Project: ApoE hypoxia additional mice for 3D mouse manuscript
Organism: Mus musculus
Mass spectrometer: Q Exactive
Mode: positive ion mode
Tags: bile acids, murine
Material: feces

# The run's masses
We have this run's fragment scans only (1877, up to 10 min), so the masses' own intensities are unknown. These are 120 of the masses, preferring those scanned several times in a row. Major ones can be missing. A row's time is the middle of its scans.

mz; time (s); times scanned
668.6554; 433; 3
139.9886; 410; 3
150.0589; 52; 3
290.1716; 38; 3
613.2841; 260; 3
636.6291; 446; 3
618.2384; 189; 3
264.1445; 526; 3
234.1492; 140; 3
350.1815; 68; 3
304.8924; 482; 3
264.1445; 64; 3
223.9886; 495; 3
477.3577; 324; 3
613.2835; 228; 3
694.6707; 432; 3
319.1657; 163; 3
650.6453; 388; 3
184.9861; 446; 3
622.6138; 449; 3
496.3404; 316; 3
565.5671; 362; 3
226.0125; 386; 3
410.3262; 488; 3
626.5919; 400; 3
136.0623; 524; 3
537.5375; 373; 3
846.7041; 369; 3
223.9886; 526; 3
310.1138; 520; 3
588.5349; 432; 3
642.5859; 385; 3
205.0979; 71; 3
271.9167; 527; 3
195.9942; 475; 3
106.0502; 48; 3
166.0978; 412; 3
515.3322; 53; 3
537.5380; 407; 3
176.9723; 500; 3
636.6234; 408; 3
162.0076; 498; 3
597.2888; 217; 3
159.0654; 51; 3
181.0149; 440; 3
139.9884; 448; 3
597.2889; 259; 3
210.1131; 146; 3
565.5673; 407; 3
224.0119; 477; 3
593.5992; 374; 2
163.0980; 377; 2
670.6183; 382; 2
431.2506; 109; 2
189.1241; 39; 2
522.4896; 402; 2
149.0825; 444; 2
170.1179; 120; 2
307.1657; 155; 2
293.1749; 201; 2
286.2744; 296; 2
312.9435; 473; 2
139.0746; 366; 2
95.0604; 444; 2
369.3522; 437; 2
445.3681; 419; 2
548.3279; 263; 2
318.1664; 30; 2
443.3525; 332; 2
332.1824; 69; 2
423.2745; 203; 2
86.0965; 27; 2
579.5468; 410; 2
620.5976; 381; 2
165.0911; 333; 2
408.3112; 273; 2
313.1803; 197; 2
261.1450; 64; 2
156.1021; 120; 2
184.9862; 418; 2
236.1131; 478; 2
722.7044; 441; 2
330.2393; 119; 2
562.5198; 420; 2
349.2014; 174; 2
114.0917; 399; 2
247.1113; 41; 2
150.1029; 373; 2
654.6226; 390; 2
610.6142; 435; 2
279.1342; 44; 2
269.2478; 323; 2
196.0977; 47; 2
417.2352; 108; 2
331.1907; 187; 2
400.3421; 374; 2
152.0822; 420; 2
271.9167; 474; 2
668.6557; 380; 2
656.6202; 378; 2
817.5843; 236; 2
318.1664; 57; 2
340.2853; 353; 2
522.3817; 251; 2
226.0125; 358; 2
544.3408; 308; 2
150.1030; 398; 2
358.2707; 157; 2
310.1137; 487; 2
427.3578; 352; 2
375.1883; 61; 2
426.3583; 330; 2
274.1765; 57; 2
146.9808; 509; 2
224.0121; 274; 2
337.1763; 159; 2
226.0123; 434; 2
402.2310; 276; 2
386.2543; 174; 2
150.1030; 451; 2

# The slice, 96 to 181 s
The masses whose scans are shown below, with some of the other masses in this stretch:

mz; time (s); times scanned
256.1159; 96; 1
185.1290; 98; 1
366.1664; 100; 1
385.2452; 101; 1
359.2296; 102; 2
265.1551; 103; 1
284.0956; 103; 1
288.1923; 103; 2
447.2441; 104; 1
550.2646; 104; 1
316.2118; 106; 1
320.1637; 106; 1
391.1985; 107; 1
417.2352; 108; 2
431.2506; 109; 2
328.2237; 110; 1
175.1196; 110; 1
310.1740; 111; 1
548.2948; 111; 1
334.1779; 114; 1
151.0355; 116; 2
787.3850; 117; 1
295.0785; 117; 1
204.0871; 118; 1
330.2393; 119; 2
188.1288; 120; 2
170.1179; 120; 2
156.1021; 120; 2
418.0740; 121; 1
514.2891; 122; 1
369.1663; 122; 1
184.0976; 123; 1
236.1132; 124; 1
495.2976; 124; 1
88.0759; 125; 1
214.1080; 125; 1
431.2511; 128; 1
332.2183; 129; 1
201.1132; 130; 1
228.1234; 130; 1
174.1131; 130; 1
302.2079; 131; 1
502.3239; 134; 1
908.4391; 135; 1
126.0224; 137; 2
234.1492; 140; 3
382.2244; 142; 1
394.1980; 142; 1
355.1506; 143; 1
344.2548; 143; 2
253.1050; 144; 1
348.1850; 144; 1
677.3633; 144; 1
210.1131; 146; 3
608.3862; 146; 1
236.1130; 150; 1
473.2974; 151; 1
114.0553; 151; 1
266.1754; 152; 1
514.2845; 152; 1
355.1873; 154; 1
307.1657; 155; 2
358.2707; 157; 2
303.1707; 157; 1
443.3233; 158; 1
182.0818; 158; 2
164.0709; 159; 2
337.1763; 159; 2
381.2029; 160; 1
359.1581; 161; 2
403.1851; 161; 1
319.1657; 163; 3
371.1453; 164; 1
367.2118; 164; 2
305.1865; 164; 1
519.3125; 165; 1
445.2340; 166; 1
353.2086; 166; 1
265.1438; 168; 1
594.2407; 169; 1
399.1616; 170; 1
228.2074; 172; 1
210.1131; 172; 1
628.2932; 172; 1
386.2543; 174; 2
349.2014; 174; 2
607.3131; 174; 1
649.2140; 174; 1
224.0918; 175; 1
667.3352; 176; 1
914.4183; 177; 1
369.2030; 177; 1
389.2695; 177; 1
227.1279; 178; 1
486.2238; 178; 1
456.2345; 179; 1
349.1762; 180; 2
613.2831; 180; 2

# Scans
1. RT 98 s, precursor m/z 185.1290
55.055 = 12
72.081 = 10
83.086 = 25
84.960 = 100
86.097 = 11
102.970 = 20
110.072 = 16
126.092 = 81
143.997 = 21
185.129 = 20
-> Ion formula probably C9H17N2O2+. This ion alone may not settle the call.

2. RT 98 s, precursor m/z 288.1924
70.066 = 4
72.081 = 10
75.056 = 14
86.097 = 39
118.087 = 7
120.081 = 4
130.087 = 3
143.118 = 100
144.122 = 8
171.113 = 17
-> Fragments: 143.118 C7H15N2O+, 86.097 C5H12N+. Likely formula C13H25N3O4 ([M+H]+, ion C13H26N3O4+). (p = 0.98).
Candidates for C13H25N3O4 [M+H]+, with the chance of each:
23% Gly-Ile-Val, CCC(C)C(NC(=O)CN)C(=O)NC(C(=O)O)C(C)C
7% Gly-Leu-Val, CC(C)CC(NC(=O)CN)C(=O)NC(C(=O)O)C(C)C
70% something else

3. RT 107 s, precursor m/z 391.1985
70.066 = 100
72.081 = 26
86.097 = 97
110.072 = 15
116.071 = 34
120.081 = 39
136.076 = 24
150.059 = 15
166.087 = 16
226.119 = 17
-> Likely formula C19H26N4O5 ([M+H]+, ion C19H27N4O5+). This scan alone may not settle the call. (p = 0.84).
Candidates for C19H26N4O5 [M+H]+, with the chance of each:
6% Pro-Phe-Gln, NC(=O)CCC(NC(=O)C(Cc1ccccc1)NC(=O)C1CCCN1)C(=O)O
5% Pro-Gln-Phe, NC(=O)CCC(NC(=O)C1CCCN1)C(=O)NC(Cc1ccccc1)C(=O)O
89% something else

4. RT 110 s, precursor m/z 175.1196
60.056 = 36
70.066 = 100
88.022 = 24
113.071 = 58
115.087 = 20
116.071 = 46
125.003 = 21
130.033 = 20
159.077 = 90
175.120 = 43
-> Fragment formulas: 116.071 C5H10NO2+, 113.071 C5H9N2O+, 70.066 C4H8N+. Likely formula C6H14N4O2 ([M+H]+, ion C6H15N4O2+). (p = 0.87). Class: Carboxylic acids and derivatives.
Candidates for C6H14N4O2 [M+H]+, with the chance of each:
36% Arginine, NC(N)=NCCCC(N)C(=O)O
64% something else

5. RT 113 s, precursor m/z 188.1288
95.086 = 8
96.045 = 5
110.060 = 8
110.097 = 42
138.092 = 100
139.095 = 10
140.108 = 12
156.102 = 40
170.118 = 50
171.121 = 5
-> Assigned product ions: 170.118 C9H16NO2+, 156.102 C8H14NO2+, 138.092 C8H12NO+, 110.097 C7H12N+. Likely formula C9H17NO3 ([M+H]+, ion C9H18NO3+). (p = 0.99)

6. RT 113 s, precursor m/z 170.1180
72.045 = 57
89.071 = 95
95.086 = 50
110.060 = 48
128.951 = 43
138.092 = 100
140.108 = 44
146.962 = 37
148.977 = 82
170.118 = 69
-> Composition C9H16NO2+; not identified further. This ion alone may not settle the call. (p = 0.97)

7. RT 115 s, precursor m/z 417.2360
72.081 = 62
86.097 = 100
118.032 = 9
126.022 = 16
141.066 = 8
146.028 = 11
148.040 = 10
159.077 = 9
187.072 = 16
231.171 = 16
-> Likely formula C18H32N4O7 ([M+H]+, ion C18H33N4O7+). (p = 0.96)

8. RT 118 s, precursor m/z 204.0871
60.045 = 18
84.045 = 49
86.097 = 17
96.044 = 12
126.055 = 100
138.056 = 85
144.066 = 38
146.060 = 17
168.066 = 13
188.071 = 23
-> Likely N-acetylglucosamine, CC(=O)NC1C(O)OC(CO)C(O)C1O or a close isomer (C8H15NO6, [M+H-H2O]+). (p = 0.75). Class: Organooxygen compounds.
Candidates for C8H15NO6 [M+H-H2O]+, with the chance of each:
33% N-acetylglucosamine, CC(=O)NC1C(O)OC(CO)C(O)C1O
5% N-Acetyl-D-Mannosamine, CC(=O)NC(C=O)C(O)C(O)C(O)CO
62% something else

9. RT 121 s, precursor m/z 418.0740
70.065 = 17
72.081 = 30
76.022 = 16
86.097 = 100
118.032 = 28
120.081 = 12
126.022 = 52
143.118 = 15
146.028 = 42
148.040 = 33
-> Ion formula probably C15H20N3O7S2+. (p = 0.52)

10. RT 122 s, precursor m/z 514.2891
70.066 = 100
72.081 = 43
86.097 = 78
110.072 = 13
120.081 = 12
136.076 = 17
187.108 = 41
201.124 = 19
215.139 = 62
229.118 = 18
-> Peaks explained: 215.139 C10H19N2O3+, 86.097 C5H12N+, 70.066 C4H8N+. Likely formula C23H39N5O8 ([M+H]+, ion C23H40N5O8+). (p = 0.97) Class: Polypeptides.

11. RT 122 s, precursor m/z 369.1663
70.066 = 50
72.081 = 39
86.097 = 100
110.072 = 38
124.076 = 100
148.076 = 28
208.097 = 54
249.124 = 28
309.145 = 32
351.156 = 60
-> Ion formula probably C17H25N2O7+. (p = 0.69)

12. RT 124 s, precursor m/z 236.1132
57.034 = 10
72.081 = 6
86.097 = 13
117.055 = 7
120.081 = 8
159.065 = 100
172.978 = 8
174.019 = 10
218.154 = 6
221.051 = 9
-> Fragment formulas: 159.065 C7H11O4+, 86.097 C5H12N+. Composition C9H18NO6+; not identified further. (p = 0.99)

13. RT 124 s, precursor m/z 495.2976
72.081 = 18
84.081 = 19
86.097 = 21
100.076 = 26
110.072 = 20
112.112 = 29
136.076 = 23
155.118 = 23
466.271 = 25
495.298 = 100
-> Assigned product ions: 466.271 C27H36N3O4+, 136.076 C8H10NO+, 112.112 C7H14N+, 100.076 C5H10NO+. Likely formula C28H38N4O4 ([M+H]+, ion C28H39N4O4+). (p = 0.92). Class: Macrolactams.
Candidates for C28H38N4O4 [M+H]+, with the chance of each:
17% O=C1CC2NCCCNCCCCN(CCCN1)C(=O)CCc1ccc(O)c(c1)Oc1ccc2cc1 (in silico)
3% O=C1CC2NCCCNCCCCN(CCCN1)C(=O)C(Cc1ccc(O)cc1)c1cc2ccc1O (in silico)
80% something else

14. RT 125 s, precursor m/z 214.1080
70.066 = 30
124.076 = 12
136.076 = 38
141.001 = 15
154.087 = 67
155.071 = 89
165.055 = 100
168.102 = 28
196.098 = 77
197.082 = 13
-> Composition C10H16NO4+; not identified further. (p = 0.98)

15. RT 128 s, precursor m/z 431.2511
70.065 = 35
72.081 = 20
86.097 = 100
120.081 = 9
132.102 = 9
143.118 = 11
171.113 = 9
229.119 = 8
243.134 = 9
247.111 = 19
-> Fragments: 171.113 C8H15N2O2+, 143.118 C7H15N2O+, 120.081 C8H10N+, 86.097 C5H12N+, 72.081 C4H10N+, 70.065 C4H8N+. Likely formula C19H34N4O7 ([M+H]+, ion C19H35N4O7+). (p = 0.92)

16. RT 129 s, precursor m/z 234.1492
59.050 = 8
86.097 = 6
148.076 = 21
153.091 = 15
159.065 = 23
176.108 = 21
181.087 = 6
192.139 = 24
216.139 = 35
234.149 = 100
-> Composition C14H20NO2+; not identified further. (p = 0.97)

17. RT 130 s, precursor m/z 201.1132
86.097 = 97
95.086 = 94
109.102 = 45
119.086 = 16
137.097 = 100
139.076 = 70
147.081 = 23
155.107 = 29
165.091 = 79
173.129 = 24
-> Losses from the precursor: 2 H2O to 165.091, CH2O2 to 155.107, 3 H2O to 147.081, CH2O2 + H2O to 137.097. Low-mass fragments fit 155.107 C9H15O2+, 139.076 C8H11O2+, 137.097 C9H13O+, 109.102 C8H13+, 95.086 C7H11+.

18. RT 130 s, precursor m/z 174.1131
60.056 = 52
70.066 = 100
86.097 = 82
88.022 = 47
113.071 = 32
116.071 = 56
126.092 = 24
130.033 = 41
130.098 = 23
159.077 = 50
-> Peaks explained: 86.097 C5H12N+, 70.066 C4H8N+. Likely formula C8H15NO3 ([M+H]+, ion C8H16NO3+). (p = 0.71) Class: Carboxylic acids and derivatives.

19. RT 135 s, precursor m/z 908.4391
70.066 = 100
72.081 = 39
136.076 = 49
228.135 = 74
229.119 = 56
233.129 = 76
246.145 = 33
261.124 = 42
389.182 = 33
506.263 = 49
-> Peaks explained: 233.129 C13H17N2O2+, 229.119 C10H17N2O4+, 228.135 C10H18N3O3+, 70.066 C4H8N+. Ion formula probably C40H62N9O15+. (p = 0.57)

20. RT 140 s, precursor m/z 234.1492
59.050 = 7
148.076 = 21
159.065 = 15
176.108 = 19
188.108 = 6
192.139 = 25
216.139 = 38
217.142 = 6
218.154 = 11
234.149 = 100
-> Composition C14H20NO2+; not identified further. (p = 0.97)

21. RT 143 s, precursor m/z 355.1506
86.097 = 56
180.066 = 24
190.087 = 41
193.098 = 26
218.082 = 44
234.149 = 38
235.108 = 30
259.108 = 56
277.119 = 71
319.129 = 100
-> Likely formula C16H22N2O7 ([M+H]+, ion C16H23N2O7+). (p = 0.86)

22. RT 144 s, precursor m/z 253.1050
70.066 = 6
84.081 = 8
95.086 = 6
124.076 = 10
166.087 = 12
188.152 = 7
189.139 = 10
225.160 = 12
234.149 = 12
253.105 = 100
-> Low-mass fragments fit 124.076 C7H10NO+, 95.086 C7H11+, 84.081 C5H10N+, 70.066 C4H8N+. Commonly read as 84.081 (lysine or pipecolate immonium), 70.066 (proline immonium), though other structures fit.

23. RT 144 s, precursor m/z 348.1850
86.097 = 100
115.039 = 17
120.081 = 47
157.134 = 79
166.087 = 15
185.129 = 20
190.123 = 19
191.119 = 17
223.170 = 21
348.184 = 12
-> Ion formula probably C16H30NO5S+. This scan alone may not settle the call. (p = 0.74)

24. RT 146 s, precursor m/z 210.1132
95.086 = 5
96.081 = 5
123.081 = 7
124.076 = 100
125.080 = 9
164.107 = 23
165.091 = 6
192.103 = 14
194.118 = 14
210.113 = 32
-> Composition C11H16NO3+; not identified further. (p = 0.99)

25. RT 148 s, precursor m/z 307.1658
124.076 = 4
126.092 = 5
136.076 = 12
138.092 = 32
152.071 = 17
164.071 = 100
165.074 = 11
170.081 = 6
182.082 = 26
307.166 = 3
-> Composition C16H23N2O4+; not identified further. (p = 0.99)

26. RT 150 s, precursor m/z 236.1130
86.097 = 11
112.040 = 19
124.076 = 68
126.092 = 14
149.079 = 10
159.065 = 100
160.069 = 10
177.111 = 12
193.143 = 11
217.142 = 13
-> Composition C9H18NO6+; not identified further. (p = 1.00)

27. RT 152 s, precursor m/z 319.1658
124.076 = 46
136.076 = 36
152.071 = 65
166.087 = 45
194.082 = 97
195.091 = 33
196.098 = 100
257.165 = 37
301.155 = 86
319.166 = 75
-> Composition C17H23N2O4+; not identified further. (p = 0.97)

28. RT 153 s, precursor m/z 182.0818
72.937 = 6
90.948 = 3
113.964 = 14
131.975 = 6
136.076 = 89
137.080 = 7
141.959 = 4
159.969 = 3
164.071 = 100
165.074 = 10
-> Likely formula C9H11NO3 ([M+H]+, ion C9H12NO3+). (p = 0.90)

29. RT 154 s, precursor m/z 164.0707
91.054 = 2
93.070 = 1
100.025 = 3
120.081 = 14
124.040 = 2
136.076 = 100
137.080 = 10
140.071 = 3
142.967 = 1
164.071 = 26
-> Elutes with scan 28, and the two masses fit one molecule, C9H11NO3, as [M+H]+ there and [M+H-H2O]+ here. So this ion is probably C9H10NO2+.

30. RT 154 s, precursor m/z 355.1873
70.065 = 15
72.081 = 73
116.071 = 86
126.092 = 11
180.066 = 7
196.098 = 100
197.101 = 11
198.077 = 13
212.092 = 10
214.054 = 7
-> Formula candidates: C17H27N2O6+, score 0.57. Low-mass fragments fit 126.092 C7H12NO+, 116.071 C5H10NO2+, 72.081 C4H10N+, 70.065 C4H8N+. Commonly read as 70.065 (proline immonium), though other structures fit.

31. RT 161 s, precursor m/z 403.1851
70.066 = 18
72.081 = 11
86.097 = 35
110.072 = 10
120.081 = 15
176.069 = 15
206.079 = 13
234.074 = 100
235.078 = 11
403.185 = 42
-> Low-mass fragments fit 120.081 C8H10N+, 110.072 C5H8N3+, 86.097 C5H12N+, 72.081 C4H10N+, 70.066 C4H8N+. Commonly read as 120.081 (phenylalanine immonium), 86.097 (leucine or isoleucine immonium), 70.066 (proline immonium), though other structures fit.

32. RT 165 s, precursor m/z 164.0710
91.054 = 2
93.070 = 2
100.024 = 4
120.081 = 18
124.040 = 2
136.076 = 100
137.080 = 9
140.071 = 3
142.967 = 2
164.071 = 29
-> This mass peaks at the same time as that of scan 28, and together they fit one molecule, C9H11NO3, as [M+H]+ there and [M+H-H2O]+ here. The ion is then C9H10NO2+.

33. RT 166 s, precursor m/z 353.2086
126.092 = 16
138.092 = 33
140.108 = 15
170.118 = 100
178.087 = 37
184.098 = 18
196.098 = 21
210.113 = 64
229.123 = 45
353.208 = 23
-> Formula candidates: C18H29N2O5+, score 0.73. If right, neutral C18H28N2O5, [M+H]+. Low-mass fragments fit 170.118 C9H16NO2+, 140.108 C8H14NO+, 138.092 C8H12NO+, 126.092 C7H12NO+.

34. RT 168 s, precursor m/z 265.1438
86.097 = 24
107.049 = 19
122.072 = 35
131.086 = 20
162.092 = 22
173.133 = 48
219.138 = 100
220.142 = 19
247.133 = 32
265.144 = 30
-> Losses from the precursor: H2O to 247.133, CH2O2 to 219.138. Low-mass fragments fit 173.133 C13H17+, 131.086 C10H11+, 122.072 C6H8N3+, 107.049 C7H7O+, 86.097 C5H12N+. Commonly read as 86.097 (leucine or isoleucine immonium), though other structures fit.

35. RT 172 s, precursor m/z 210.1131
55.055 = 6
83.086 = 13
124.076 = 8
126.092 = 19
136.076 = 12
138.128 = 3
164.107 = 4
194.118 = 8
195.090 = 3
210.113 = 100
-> Composition C11H16NO3+; not identified further. (p = 0.92)

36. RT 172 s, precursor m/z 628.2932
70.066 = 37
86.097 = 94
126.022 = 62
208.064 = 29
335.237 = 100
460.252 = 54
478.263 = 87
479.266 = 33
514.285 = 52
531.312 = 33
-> Ion formula probably C26H50N3O10S2+. This ion alone may not settle the call. (p = 0.56)

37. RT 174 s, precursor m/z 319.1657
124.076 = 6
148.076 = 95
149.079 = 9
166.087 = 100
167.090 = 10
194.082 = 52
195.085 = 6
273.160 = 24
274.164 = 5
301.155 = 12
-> Composition C17H23N2O4+; not identified further. (p = 1.00)

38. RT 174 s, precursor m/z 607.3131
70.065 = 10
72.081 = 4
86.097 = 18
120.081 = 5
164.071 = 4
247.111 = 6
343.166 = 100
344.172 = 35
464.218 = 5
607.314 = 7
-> Likely formula C33H42N4O7 ([M+H]+, ion C33H43N4O7+). (p = 0.96) Class: Tetrapyrroles and derivatives.

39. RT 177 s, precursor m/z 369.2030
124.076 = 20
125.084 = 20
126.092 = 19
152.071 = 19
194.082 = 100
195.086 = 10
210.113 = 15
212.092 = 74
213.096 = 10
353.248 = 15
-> Formula candidates: C18H29N2O6+, score 0.27. Low-mass fragments fit 152.071 C8H10NO2+, 126.092 C7H12NO+, 124.076 C7H10NO+.

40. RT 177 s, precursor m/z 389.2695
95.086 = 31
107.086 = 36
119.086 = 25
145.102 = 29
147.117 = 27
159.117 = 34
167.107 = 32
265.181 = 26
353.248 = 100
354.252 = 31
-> Losses from the precursor: 2 H2O to 353.248. Low-mass fragments fit 159.117 C12H15+, 147.117 C11H15+, 145.102 C11H13+, 107.086 C8H11+, 95.086 C7H11+.

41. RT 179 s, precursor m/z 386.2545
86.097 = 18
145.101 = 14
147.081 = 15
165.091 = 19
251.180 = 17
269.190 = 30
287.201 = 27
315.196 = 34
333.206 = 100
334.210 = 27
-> Likely formula C20H32O6 ([M+NH4]+, ion C20H36NO6+). (p = 0.97)

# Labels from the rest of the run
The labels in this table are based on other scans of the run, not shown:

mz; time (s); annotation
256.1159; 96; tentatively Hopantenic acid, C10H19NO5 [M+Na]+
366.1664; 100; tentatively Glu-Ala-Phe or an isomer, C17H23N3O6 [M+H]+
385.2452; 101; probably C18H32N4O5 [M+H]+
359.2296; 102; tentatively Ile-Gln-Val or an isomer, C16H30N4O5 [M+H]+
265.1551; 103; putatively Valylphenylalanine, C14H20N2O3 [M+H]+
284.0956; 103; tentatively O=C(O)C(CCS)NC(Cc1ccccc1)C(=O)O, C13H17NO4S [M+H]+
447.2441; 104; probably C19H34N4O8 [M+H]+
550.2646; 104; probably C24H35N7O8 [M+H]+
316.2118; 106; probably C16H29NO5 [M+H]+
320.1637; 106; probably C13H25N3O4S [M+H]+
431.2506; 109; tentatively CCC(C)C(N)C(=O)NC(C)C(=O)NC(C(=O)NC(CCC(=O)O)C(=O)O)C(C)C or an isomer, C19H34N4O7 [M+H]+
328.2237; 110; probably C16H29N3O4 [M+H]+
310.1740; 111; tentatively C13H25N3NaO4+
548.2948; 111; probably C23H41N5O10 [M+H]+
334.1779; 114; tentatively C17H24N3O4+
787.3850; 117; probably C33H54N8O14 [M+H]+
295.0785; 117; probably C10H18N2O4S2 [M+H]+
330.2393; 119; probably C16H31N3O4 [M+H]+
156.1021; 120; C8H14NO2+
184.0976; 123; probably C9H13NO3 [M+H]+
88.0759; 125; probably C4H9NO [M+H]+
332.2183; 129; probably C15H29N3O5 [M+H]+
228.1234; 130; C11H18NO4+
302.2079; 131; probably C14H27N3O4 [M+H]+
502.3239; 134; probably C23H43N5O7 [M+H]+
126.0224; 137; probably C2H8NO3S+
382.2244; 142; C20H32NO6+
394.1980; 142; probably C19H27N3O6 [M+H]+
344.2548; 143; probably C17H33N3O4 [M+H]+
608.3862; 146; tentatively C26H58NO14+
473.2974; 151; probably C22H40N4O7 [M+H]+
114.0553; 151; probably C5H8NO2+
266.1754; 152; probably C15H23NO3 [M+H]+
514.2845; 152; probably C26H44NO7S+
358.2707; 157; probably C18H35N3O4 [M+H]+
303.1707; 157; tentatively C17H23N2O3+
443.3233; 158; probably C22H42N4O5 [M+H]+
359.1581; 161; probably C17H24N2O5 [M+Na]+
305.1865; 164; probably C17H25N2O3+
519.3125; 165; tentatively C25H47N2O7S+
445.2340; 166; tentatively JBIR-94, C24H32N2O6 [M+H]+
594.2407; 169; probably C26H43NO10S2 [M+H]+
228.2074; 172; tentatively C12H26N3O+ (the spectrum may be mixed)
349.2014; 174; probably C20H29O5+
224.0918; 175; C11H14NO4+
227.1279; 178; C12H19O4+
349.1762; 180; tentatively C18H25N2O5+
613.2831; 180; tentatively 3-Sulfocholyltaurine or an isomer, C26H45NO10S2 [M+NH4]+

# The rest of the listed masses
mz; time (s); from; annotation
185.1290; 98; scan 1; tentatively C9H17N2O2+
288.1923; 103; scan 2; probably C13H25N3O4 [M+H]+
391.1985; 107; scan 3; probably C19H26N4O5 [M+H]+
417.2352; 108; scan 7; probably C18H32N4O7 [M+H]+
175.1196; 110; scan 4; probably C6H14N4O2 [M+H]+
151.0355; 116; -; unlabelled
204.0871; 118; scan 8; likely N-acetylglucosamine or an isomer, C8H15NO6 [M+H-H2O]+
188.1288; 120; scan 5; probably C9H17NO3 [M+H]+
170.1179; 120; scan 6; probably C9H16NO2+
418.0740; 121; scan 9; tentatively C15H20N3O7S2+
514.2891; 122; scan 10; probably C23H39N5O8 [M+H]+
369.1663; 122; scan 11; tentatively C17H25N2O7+
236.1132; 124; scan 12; C9H18NO6+
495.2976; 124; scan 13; probably C28H38N4O4 [M+H]+
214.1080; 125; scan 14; C10H16NO4+
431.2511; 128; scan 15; probably C19H34N4O7 [M+H]+
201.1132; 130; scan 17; unlabelled
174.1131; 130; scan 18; probably C8H15NO3 [M+H]+
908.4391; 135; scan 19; tentatively C40H62N9O15+
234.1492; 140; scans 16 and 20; C14H20NO2+
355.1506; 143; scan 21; probably C16H22N2O7 [M+H]+
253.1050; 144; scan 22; unlabelled
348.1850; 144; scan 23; tentatively C16H30NO5S+
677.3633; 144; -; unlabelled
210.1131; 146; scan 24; C11H16NO3+
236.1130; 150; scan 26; C9H18NO6+
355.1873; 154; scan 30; unlabelled
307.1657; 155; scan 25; C16H23N2O4+
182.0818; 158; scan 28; probably C9H11NO3 [M+H]+
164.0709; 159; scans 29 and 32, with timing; probably [M+H-H2O]+ of the molecule that gives 182.0818 (C9H11NO3)
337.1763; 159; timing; probably [M+H]+ of the molecule that gives 359.1581 (C17H24N2O5)
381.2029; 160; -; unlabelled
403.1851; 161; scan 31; unlabelled
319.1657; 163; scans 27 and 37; C17H23N2O4+
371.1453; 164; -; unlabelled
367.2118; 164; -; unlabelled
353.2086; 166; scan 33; unlabelled
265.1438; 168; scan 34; unlabelled
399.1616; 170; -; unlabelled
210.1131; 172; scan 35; C11H16NO3+
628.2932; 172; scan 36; tentatively C26H50N3O10S2+
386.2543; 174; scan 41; probably C20H32O6 [M+NH4]+
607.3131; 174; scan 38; probably C33H42N4O7 [M+H]+
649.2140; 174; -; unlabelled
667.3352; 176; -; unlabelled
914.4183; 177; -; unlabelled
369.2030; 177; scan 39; unlabelled
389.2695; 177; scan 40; unlabelled
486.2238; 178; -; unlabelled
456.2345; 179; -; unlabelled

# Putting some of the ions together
- At 158 s, 2 masses probably come from one molecule, C9H11NO3: 182.0818 [M+H]+ and 164.0709 [M+H-H2O]+.
- At 161 s, 2 masses probably come from one molecule, C17H24N2O5: 359.1581 [M+Na]+ and 337.1763 [M+H]+.